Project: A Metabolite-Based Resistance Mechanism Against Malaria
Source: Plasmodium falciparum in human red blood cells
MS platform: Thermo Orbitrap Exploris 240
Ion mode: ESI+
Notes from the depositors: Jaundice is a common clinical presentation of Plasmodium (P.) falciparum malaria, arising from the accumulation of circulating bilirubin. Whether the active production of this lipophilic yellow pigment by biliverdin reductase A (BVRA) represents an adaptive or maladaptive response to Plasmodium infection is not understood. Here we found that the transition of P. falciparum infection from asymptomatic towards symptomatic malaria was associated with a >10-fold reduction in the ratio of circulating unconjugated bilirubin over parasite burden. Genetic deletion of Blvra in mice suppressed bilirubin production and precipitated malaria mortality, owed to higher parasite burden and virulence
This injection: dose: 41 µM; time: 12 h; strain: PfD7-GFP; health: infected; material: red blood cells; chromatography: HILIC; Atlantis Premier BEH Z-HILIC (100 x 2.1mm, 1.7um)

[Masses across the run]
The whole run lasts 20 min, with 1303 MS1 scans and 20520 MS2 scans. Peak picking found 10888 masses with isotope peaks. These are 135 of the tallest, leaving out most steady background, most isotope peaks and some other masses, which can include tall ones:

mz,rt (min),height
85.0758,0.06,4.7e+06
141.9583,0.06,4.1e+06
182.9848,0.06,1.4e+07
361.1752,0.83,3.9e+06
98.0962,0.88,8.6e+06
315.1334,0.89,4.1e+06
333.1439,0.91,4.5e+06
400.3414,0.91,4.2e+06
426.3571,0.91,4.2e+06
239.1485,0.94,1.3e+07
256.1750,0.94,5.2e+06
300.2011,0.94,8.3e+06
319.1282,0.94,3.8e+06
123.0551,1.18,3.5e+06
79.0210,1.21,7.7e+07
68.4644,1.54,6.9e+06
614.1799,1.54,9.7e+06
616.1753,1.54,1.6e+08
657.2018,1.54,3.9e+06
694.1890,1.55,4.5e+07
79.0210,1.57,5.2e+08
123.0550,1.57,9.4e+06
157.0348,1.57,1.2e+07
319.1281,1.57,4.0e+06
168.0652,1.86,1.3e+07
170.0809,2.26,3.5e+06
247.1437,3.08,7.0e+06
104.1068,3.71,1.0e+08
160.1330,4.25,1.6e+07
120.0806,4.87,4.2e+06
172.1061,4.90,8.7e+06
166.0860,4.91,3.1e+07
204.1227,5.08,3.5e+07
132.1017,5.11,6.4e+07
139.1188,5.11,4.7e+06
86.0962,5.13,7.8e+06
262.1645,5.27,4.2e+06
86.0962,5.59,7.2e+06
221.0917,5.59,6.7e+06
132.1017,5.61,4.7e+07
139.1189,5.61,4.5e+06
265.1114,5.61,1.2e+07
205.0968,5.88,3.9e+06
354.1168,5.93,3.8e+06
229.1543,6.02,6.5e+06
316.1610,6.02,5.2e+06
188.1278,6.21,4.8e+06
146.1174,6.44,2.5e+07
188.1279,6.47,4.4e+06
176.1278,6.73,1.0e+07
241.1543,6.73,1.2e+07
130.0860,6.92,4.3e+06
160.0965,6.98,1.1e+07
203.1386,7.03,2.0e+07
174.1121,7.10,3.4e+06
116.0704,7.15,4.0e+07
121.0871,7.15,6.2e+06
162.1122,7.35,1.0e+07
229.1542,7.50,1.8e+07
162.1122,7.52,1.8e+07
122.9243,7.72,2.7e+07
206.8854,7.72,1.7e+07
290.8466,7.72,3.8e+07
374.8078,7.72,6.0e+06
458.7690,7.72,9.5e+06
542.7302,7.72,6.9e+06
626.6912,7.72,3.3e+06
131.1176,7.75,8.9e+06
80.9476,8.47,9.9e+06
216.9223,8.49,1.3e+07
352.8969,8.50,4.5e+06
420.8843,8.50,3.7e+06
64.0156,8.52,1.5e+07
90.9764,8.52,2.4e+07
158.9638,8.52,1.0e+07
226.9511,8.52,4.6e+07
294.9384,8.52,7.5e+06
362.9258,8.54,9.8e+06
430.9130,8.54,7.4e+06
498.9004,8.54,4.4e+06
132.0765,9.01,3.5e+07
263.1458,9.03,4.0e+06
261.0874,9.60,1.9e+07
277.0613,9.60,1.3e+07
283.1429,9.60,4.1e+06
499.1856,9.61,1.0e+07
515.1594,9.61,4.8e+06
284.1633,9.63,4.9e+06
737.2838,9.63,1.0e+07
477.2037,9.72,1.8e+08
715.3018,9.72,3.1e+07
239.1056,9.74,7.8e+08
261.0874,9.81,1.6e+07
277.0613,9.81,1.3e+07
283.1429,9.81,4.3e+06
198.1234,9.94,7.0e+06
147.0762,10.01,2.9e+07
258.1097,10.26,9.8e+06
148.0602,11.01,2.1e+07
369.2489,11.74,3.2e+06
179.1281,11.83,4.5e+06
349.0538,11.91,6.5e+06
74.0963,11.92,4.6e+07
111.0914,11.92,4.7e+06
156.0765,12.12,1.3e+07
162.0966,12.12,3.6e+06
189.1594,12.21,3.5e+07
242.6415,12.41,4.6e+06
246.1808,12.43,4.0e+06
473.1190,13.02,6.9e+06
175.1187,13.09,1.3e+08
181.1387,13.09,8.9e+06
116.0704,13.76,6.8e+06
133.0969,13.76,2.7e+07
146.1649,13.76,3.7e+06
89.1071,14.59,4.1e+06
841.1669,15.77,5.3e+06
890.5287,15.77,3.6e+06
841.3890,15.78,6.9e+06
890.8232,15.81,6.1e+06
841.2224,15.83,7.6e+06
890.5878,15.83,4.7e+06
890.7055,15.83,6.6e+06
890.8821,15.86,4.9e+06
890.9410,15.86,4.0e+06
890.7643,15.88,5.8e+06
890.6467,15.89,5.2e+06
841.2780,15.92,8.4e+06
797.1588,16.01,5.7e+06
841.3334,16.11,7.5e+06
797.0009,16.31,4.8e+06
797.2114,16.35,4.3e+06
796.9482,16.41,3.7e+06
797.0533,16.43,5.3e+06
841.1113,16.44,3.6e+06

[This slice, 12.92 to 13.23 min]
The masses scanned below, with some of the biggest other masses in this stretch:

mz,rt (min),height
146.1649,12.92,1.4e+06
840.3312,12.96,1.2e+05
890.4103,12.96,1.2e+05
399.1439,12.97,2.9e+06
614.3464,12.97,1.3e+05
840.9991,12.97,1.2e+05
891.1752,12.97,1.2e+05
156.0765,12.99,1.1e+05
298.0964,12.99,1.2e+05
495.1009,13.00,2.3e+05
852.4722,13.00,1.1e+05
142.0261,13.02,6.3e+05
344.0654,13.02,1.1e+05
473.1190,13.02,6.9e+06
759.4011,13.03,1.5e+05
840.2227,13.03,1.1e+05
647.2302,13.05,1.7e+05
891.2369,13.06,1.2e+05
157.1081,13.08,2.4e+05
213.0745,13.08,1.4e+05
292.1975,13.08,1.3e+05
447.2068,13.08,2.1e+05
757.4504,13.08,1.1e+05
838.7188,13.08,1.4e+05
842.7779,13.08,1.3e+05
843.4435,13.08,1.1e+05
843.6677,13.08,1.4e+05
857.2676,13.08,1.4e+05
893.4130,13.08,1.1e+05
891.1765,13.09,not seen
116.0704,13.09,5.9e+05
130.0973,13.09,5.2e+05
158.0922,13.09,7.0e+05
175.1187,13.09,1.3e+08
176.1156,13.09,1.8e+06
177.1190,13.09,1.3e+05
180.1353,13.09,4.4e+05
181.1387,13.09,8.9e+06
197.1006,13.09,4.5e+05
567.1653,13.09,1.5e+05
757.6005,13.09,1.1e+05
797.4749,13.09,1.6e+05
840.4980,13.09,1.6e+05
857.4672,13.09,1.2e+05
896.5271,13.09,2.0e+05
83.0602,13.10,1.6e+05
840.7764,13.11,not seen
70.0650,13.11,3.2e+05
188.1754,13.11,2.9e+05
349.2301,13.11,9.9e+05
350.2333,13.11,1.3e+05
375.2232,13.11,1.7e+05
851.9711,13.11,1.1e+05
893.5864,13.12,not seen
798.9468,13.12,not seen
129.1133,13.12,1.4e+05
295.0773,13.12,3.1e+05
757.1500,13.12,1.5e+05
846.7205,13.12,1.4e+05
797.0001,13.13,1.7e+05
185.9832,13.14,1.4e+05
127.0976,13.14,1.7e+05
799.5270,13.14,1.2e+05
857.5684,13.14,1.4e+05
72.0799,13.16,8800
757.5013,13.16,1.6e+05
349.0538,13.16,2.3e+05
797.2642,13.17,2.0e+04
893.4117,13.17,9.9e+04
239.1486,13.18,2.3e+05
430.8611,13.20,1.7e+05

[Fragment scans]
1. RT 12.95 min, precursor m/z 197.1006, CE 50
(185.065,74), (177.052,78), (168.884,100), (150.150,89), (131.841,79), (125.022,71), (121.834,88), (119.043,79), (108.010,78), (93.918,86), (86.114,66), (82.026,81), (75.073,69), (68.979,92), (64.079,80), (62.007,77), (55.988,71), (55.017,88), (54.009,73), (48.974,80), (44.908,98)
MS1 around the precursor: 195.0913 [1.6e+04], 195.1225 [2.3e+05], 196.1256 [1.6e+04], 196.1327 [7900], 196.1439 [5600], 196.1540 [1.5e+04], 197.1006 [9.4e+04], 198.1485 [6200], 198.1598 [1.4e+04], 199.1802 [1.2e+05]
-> The ion is C6H14N4NaO2+. This scan alone may not settle the call. Some main peaks are unassigned, so the spectrum may be mixed.

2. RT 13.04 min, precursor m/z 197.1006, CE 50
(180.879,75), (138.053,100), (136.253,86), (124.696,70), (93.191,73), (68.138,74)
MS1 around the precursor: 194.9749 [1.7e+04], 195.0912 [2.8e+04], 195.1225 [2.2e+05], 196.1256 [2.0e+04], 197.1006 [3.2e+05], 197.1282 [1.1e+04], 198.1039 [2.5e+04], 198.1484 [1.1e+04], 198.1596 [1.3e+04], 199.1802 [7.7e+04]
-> The ion is C6H14N4NaO2+. This scan alone may not settle the call. Some main peaks are unassigned, so the spectrum may be mixed.

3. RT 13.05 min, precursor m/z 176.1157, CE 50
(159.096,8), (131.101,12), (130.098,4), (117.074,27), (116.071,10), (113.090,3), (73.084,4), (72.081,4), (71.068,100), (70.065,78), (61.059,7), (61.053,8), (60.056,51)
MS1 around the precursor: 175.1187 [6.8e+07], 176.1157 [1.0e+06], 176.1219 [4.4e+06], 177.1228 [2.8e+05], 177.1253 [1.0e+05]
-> Small ions: 116.071 C5H10NO2+, 70.065 C4H8N+. Often a marker: 70.065 (proline immonium); isomers are possible. The spectrum may be mixed.

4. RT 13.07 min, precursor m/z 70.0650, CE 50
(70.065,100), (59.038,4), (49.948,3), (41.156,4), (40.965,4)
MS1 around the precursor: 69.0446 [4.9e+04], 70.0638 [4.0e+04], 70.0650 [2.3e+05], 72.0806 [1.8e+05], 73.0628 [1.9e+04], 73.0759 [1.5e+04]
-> Best ion formula, uncertain: C4H8N+. This scan alone may not settle the call.

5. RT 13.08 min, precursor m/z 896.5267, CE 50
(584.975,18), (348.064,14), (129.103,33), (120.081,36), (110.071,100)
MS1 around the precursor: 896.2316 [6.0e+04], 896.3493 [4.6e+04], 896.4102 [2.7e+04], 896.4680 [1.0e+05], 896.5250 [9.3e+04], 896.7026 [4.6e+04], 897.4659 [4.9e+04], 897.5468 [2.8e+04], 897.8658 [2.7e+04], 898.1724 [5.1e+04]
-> Small ions: 120.081 C8H10N+, 110.071 C5H8N3+. Often a marker: 120.081 (phenylalanine immonium), 110.071 (histidine immonium); isomers are possible. The spectrum may be mixed.

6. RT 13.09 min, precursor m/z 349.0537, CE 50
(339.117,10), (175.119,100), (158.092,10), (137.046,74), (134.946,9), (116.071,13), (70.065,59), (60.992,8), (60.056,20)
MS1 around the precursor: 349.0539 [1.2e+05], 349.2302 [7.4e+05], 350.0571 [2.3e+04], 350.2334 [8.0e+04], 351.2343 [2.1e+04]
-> The ion is C10H14N4O8P+. (p = 0.98) Likely class: Purine nucleotides. The spectrum may be mixed.
Annotated peaks: 60.992 CHO3+; 70.065 C4H8N+; 116.071 C5H10NO2+; 137.046 C5H5N4O+; 158.092 C6H12N3O2+ (loss of C4H2NO6P)

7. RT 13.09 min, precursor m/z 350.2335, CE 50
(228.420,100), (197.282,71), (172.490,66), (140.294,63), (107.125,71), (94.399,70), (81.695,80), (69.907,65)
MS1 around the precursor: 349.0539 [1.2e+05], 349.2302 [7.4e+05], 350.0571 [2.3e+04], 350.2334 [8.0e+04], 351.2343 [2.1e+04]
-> The ion is C12H29N8O4+. The selected precursor is its M+1 isotope peak.

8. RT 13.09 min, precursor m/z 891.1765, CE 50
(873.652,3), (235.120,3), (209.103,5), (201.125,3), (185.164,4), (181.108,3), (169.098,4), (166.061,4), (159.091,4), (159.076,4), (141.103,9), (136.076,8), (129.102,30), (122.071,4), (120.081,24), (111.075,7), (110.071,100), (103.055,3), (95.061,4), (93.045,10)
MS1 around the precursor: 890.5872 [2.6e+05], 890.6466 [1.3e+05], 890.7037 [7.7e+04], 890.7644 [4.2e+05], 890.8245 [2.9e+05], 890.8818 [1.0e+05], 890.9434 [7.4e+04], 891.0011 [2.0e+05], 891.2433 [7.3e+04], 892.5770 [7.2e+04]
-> Small ions: 136.076 C8H10NO+, 129.102 C6H13N2O+, 120.081 C8H10N+, 110.071 C5H8N3+, 93.045 C5H5N2+. Often a marker: 120.081 (phenylalanine immonium), 110.071 (histidine immonium); isomers are possible.

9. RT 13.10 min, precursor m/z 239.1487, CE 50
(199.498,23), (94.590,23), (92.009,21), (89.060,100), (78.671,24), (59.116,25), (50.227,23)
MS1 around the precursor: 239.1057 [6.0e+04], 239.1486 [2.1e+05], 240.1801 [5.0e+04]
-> The ion is C10H23O6+. This scan alone may not settle the call.

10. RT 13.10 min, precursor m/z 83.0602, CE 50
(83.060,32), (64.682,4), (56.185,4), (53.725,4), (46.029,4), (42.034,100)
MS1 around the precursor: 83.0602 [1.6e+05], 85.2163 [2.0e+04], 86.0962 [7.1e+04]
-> The ion is C4H7N2+. This scan alone may not settle the call. (p = 0.98).
Annotated peaks: 42.034 C2H4N+ (loss of C2H3N); 83.060 precursor

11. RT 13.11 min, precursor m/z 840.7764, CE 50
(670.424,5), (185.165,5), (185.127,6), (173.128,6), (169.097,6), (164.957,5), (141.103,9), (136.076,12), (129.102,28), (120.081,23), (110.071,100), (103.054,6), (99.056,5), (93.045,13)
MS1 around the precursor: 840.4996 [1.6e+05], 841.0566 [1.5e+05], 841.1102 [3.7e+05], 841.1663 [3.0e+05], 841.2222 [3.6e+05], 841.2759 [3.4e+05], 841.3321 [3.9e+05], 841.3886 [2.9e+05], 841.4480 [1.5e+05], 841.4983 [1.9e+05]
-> Small ions: 169.097 C8H13N2O2+, 129.102 C6H13N2O+, 120.081 C8H10N+, 110.071 C5H8N3+, 103.054 C8H7+, 93.045 C5H5N2+. Often a marker: 120.081 (phenylalanine immonium), 110.071 (histidine immonium); isomers are possible.

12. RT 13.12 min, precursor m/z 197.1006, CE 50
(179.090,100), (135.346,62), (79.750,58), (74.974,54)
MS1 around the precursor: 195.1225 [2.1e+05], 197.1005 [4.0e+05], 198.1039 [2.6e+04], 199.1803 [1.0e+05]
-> The ion is C6H14N4NaO2+. This scan alone may not settle the call. Some main peaks are unassigned, so the spectrum may be mixed.

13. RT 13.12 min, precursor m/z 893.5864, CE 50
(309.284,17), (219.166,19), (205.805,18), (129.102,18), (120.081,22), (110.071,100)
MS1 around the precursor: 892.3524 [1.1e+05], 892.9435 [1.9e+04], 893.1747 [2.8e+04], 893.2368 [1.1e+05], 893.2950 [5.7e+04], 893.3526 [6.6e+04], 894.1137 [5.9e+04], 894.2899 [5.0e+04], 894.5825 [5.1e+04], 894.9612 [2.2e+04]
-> Small ions: 129.102 C6H13N2O+, 120.081 C8H10N+, 110.071 C5H8N3+. Often a marker: 120.081 (phenylalanine immonium), 110.071 (histidine immonium); isomers are possible.

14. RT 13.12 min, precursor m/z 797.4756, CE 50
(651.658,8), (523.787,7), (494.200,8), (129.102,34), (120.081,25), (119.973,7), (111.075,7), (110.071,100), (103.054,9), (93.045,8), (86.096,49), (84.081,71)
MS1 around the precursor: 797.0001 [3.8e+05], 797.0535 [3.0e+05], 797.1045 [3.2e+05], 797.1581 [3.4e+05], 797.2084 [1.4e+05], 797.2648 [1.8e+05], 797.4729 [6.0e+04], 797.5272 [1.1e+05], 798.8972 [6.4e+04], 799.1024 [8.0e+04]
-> Small ions: 129.102 C6H13N2O+, 120.081 C8H10N+, 110.071 C5H8N3+, 103.054 C8H7+, 93.045 C5H5N2+, 86.096 C5H12N+, 84.081 C5H10N+. Often a marker: 120.081 (phenylalanine immonium), 110.071 (histidine immonium), 86.096 (leucine or isoleucine immonium); isomers are possible. The spectrum may be mixed.

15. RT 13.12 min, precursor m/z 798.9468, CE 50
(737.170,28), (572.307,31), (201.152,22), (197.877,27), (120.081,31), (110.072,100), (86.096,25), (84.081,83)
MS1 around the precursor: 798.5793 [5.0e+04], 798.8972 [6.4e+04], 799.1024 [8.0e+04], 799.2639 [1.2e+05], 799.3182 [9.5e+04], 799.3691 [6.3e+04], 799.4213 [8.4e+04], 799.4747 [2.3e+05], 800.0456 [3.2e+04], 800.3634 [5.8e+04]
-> Small ions: 120.081 C8H10N+, 110.072 C5H8N3+, 86.096 C5H12N+, 84.081 C5H10N+. Often a marker: 120.081 (phenylalanine immonium), 110.072 (histidine immonium), 86.096 (leucine or isoleucine immonium); isomers are possible.

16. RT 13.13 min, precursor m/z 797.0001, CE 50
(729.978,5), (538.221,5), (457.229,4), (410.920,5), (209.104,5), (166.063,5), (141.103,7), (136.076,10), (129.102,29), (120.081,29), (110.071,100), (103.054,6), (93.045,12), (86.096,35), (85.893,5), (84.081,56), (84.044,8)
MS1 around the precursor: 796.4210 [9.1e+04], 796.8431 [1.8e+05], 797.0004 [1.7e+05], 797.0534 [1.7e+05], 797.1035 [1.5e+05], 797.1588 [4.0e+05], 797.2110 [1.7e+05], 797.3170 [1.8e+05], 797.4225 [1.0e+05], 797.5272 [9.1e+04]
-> Small ions: 136.076 C8H10NO+, 129.102 C6H13N2O+, 120.081 C8H10N+, 110.071 C5H8N3+, 103.054 C8H7+, 93.045 C5H5N2+, 86.096 C5H12N+, 84.081 C5H10N+, 84.044 C4H6NO+. Often a marker: 120.081 (phenylalanine immonium), 110.071 (histidine immonium), 86.096 (leucine or isoleucine immonium); isomers are possible. The spectrum may be mixed.

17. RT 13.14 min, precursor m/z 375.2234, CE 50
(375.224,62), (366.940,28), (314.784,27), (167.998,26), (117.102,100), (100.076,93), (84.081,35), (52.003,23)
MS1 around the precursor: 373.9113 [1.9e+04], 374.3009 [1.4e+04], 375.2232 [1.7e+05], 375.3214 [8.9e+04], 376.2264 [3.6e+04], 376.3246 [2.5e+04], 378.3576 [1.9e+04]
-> Formula candidates: C16H31N4O6+ 0.11. Small ions: 117.102 C5H13N2O+, 100.076 C5H10NO+, 84.081 C5H10N+. Often a marker: 84.081 (lysine or pipecolate immonium); isomers are possible.

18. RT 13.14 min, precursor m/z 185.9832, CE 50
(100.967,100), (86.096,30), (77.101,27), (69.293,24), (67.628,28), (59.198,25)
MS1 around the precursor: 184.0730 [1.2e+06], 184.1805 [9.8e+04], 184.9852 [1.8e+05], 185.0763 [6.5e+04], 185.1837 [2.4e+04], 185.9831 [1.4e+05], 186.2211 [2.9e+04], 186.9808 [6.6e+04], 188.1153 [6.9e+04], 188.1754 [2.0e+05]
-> Likely inorganic or metal-containing ion. This scan alone may not settle the call. (p = 0.78)

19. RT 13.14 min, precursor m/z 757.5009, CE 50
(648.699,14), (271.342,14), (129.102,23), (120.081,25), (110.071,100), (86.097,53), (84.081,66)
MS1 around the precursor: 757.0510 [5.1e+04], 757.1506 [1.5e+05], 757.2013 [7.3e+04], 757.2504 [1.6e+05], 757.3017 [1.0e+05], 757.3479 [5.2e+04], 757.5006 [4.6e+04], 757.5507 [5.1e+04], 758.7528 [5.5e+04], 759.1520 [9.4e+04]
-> Small ions: 129.102 C6H13N2O+, 120.081 C8H10N+, 110.071 C5H8N3+, 86.097 C5H12N+, 84.081 C5H10N+. Often a marker: 120.081 (phenylalanine immonium), 110.071 (histidine immonium), 86.097 (leucine or isoleucine immonium); isomers are possible. The spectrum may be mixed.

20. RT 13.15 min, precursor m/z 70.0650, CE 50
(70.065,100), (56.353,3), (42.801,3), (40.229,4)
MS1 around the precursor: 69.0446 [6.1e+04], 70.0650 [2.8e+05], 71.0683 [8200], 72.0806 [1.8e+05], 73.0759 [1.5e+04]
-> Best ion formula, uncertain: C4H8N+. This scan alone may not settle the call.

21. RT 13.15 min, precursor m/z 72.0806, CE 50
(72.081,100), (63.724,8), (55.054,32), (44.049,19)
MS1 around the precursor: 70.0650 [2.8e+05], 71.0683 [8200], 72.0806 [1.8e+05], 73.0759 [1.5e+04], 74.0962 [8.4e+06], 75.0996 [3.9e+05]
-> Ion C4H10N+, likely [M+H]+ of C4H9N; structure open. (p = 0.88).
Annotated peaks: 44.049 C2H6N+ (loss of C2H4); 55.054 C4H7+ (loss of NH3); 72.081 precursor
Possible structures for C4H9N [M+H]+ (probability): 0.18 Pyrrolidine, C1CCNC1; 0.03 butan-1-imine, CCCC=N; 0.79 not listed

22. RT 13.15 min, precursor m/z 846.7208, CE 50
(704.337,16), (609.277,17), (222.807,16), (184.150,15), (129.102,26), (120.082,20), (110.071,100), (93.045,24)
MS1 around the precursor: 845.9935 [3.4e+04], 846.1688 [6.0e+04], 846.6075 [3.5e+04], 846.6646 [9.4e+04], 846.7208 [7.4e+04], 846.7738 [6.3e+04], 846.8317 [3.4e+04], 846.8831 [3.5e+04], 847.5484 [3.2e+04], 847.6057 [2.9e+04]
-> Small ions: 129.102 C6H13N2O+, 110.071 C5H8N3+, 93.045 C5H5N2+. Often a marker: 110.071 (histidine immonium); isomers are possible. The spectrum may be mixed.

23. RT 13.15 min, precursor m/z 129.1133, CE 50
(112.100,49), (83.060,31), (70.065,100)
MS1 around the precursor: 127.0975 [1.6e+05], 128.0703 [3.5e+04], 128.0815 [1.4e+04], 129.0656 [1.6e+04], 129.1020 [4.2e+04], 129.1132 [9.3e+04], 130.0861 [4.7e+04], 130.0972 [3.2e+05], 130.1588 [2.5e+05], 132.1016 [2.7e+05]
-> Ion C5H13N4+, likely [M+H]+ of C5H12N4; structure open. (p = 0.86).
Annotated peaks: 70.065 C4H8N+ (loss of CH5N3); 83.060 C4H7N2+ (loss of CH6N2)
Possible structures for C5H12N4 [M+H]+ (probability): 0.14 N=CCCCNC(=N)N (in silico); 0.03 N=C(N)NCCN1CC1 (in silico); 0.83 not listed

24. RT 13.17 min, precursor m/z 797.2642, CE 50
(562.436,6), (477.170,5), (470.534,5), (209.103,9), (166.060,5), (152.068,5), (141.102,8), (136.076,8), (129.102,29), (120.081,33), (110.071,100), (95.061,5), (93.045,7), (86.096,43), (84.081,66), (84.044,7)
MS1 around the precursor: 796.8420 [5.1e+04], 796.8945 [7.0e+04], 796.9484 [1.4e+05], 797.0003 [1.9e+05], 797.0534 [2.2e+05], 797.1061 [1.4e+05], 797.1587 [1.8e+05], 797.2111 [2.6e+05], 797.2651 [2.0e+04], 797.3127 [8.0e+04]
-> Small ions: 141.102 C7H13N2O+, 136.076 C8H10NO+, 129.102 C6H13N2O+, 120.081 C8H10N+, 110.071 C5H8N3+, 95.061 C5H7N2+, 93.045 C5H5N2+, 86.096 C5H12N+, 84.081 C5H10N+, 84.044 C4H6NO+. Often a marker: 120.081 (phenylalanine immonium), 110.071 (histidine immonium), 86.096 (leucine or isoleucine immonium); isomers are possible. The spectrum may be mixed.

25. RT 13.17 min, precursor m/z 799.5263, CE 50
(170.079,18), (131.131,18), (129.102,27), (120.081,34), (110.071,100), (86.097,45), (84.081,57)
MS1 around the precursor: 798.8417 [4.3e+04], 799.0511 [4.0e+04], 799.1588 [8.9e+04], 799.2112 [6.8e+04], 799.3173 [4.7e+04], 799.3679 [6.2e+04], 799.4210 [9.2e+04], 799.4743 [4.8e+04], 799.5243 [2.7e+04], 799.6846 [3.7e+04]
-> Small ions: 129.102 C6H13N2O+, 120.081 C8H10N+, 110.071 C5H8N3+, 86.097 C5H12N+, 84.081 C5H10N+. Often a marker: 120.081 (phenylalanine immonium), 110.071 (histidine immonium), 86.097 (leucine or isoleucine immonium); isomers are possible. The spectrum may be mixed.

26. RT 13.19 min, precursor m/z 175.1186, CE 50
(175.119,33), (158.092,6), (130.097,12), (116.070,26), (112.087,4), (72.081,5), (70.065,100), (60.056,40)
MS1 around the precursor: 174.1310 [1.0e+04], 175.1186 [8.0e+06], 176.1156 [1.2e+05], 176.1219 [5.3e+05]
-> This mass peaks at the same time as that of scan 1, and together they fit one molecule, C6H14N4O2, as [M+Na]+ there and [M+H]+ here. Level 2: Arginine | C6H14N4O2 | [M+H]+ | C(CNC(=N)N)CC(N)C(=O)O.
Annotated peaks: 70.065 C4H8N+ (loss of C2H7N3O2); 72.081 C4H10N+ (loss of C2H5N3O2); 112.087 C5H10N3+ (loss of CH5NO2); 116.070 C5H10NO2+ (piece *CCCC(N)C(=O)O); 130.097 C5H12N3O+ (loss of CH3NO); 158.092 C6H12N3O2+ (loss of NH3); 175.119 precursor

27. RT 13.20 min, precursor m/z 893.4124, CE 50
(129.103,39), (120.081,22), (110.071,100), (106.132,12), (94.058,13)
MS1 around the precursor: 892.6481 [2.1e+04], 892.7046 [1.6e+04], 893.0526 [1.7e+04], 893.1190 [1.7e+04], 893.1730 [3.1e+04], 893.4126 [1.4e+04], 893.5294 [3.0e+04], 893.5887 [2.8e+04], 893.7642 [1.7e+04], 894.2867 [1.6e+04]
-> Small ions: 120.081 C8H10N+, 110.071 C5H8N3+. Often a marker: 120.081 (phenylalanine immonium), 110.071 (histidine immonium); isomers are possible. The spectrum may be mixed.

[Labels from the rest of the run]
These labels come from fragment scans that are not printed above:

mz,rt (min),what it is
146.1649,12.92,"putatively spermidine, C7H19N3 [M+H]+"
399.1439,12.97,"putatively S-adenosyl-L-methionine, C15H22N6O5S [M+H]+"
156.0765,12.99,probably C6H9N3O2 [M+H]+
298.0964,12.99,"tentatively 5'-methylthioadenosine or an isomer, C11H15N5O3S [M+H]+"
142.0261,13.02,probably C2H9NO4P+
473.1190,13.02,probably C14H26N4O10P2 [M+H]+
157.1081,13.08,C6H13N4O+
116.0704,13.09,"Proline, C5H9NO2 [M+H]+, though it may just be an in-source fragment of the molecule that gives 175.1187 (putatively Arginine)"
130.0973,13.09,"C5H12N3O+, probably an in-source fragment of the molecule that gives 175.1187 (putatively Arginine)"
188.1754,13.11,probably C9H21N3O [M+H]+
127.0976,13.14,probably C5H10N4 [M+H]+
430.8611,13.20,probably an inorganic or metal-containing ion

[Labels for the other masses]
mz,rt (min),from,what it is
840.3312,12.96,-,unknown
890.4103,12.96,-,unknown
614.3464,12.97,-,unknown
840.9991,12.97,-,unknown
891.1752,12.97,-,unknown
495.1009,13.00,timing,probably [M+Na]+ of the molecule that gives 473.1190 (C14H26N4O10P2)
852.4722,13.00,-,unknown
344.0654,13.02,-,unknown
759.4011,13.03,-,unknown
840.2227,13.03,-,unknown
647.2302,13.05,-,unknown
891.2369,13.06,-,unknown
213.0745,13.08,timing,probably [M+K]+ of the molecule that gives 175.1187 (putatively Arginine)
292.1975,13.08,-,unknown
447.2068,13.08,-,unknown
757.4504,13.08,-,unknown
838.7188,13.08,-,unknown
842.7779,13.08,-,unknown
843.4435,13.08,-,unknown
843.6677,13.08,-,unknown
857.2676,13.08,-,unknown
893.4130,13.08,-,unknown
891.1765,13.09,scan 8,unknown
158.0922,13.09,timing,probably [M+H-NH3]+ of the molecule that gives 175.1187 (putatively Arginine)
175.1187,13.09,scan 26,"putatively Arginine, C6H14N4O2 [M+H]+"
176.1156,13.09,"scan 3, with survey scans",probably an isotope peak of 175.1187
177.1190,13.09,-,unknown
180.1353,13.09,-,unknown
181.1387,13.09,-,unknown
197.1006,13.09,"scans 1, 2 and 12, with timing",probably [M+Na]+ of the molecule that gives 175.1187 (putatively Arginine)
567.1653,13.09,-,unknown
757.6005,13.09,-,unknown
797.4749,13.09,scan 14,unknown
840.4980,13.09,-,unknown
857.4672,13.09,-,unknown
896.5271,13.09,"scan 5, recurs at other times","unknown (perhaps background, or a peak's tail)"
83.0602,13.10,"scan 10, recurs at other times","probably C4H7N2+ (perhaps background, or a peak's tail)"
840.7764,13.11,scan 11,unknown
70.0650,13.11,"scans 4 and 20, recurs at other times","tentatively C4H8N+ (perhaps background, or a peak's tail)"
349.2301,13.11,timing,probably [2M+H]+ of the molecule that gives 175.1187 (putatively Arginine)
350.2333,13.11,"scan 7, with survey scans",probably an isotope peak of 349.2301
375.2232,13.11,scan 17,unknown
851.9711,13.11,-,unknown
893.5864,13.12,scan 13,unknown
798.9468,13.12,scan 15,unknown
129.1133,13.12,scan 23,probably C5H12N4 [M+H]+
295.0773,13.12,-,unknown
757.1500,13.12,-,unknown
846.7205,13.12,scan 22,unknown
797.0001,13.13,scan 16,unknown
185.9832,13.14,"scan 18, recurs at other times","probably an inorganic or metal-containing ion (perhaps background, or a peak's tail)"
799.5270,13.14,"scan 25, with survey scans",probably an isotope peak of 797.5270
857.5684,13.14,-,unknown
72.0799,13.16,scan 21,probably C4H9N [M+H]+
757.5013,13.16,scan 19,unknown
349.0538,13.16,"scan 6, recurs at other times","C10H14N4O8P+ (the spectrum may be mixed) (perhaps background, or a peak's tail)"
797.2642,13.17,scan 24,unknown
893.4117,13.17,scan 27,unknown
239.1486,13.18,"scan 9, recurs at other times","probably C10H23O6+ (perhaps background, or a peak's tail)"

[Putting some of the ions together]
- At 13.02 min, 2 masses probably come from one molecule, C14H26N4O10P2: 473.1190 [M+H]+ and 495.1009 [M+Na]+.
- At 13.09 min, 6 masses probably come from one molecule, putatively Arginine (C6H14N4O2): 175.1187 [M+H]+, 197.1006 [M+Na]+, 213.0745 [M+K]+, 349.2301 [2M+H]+, 158.0922 [M+H-NH3]+ and 130.0973 fragment.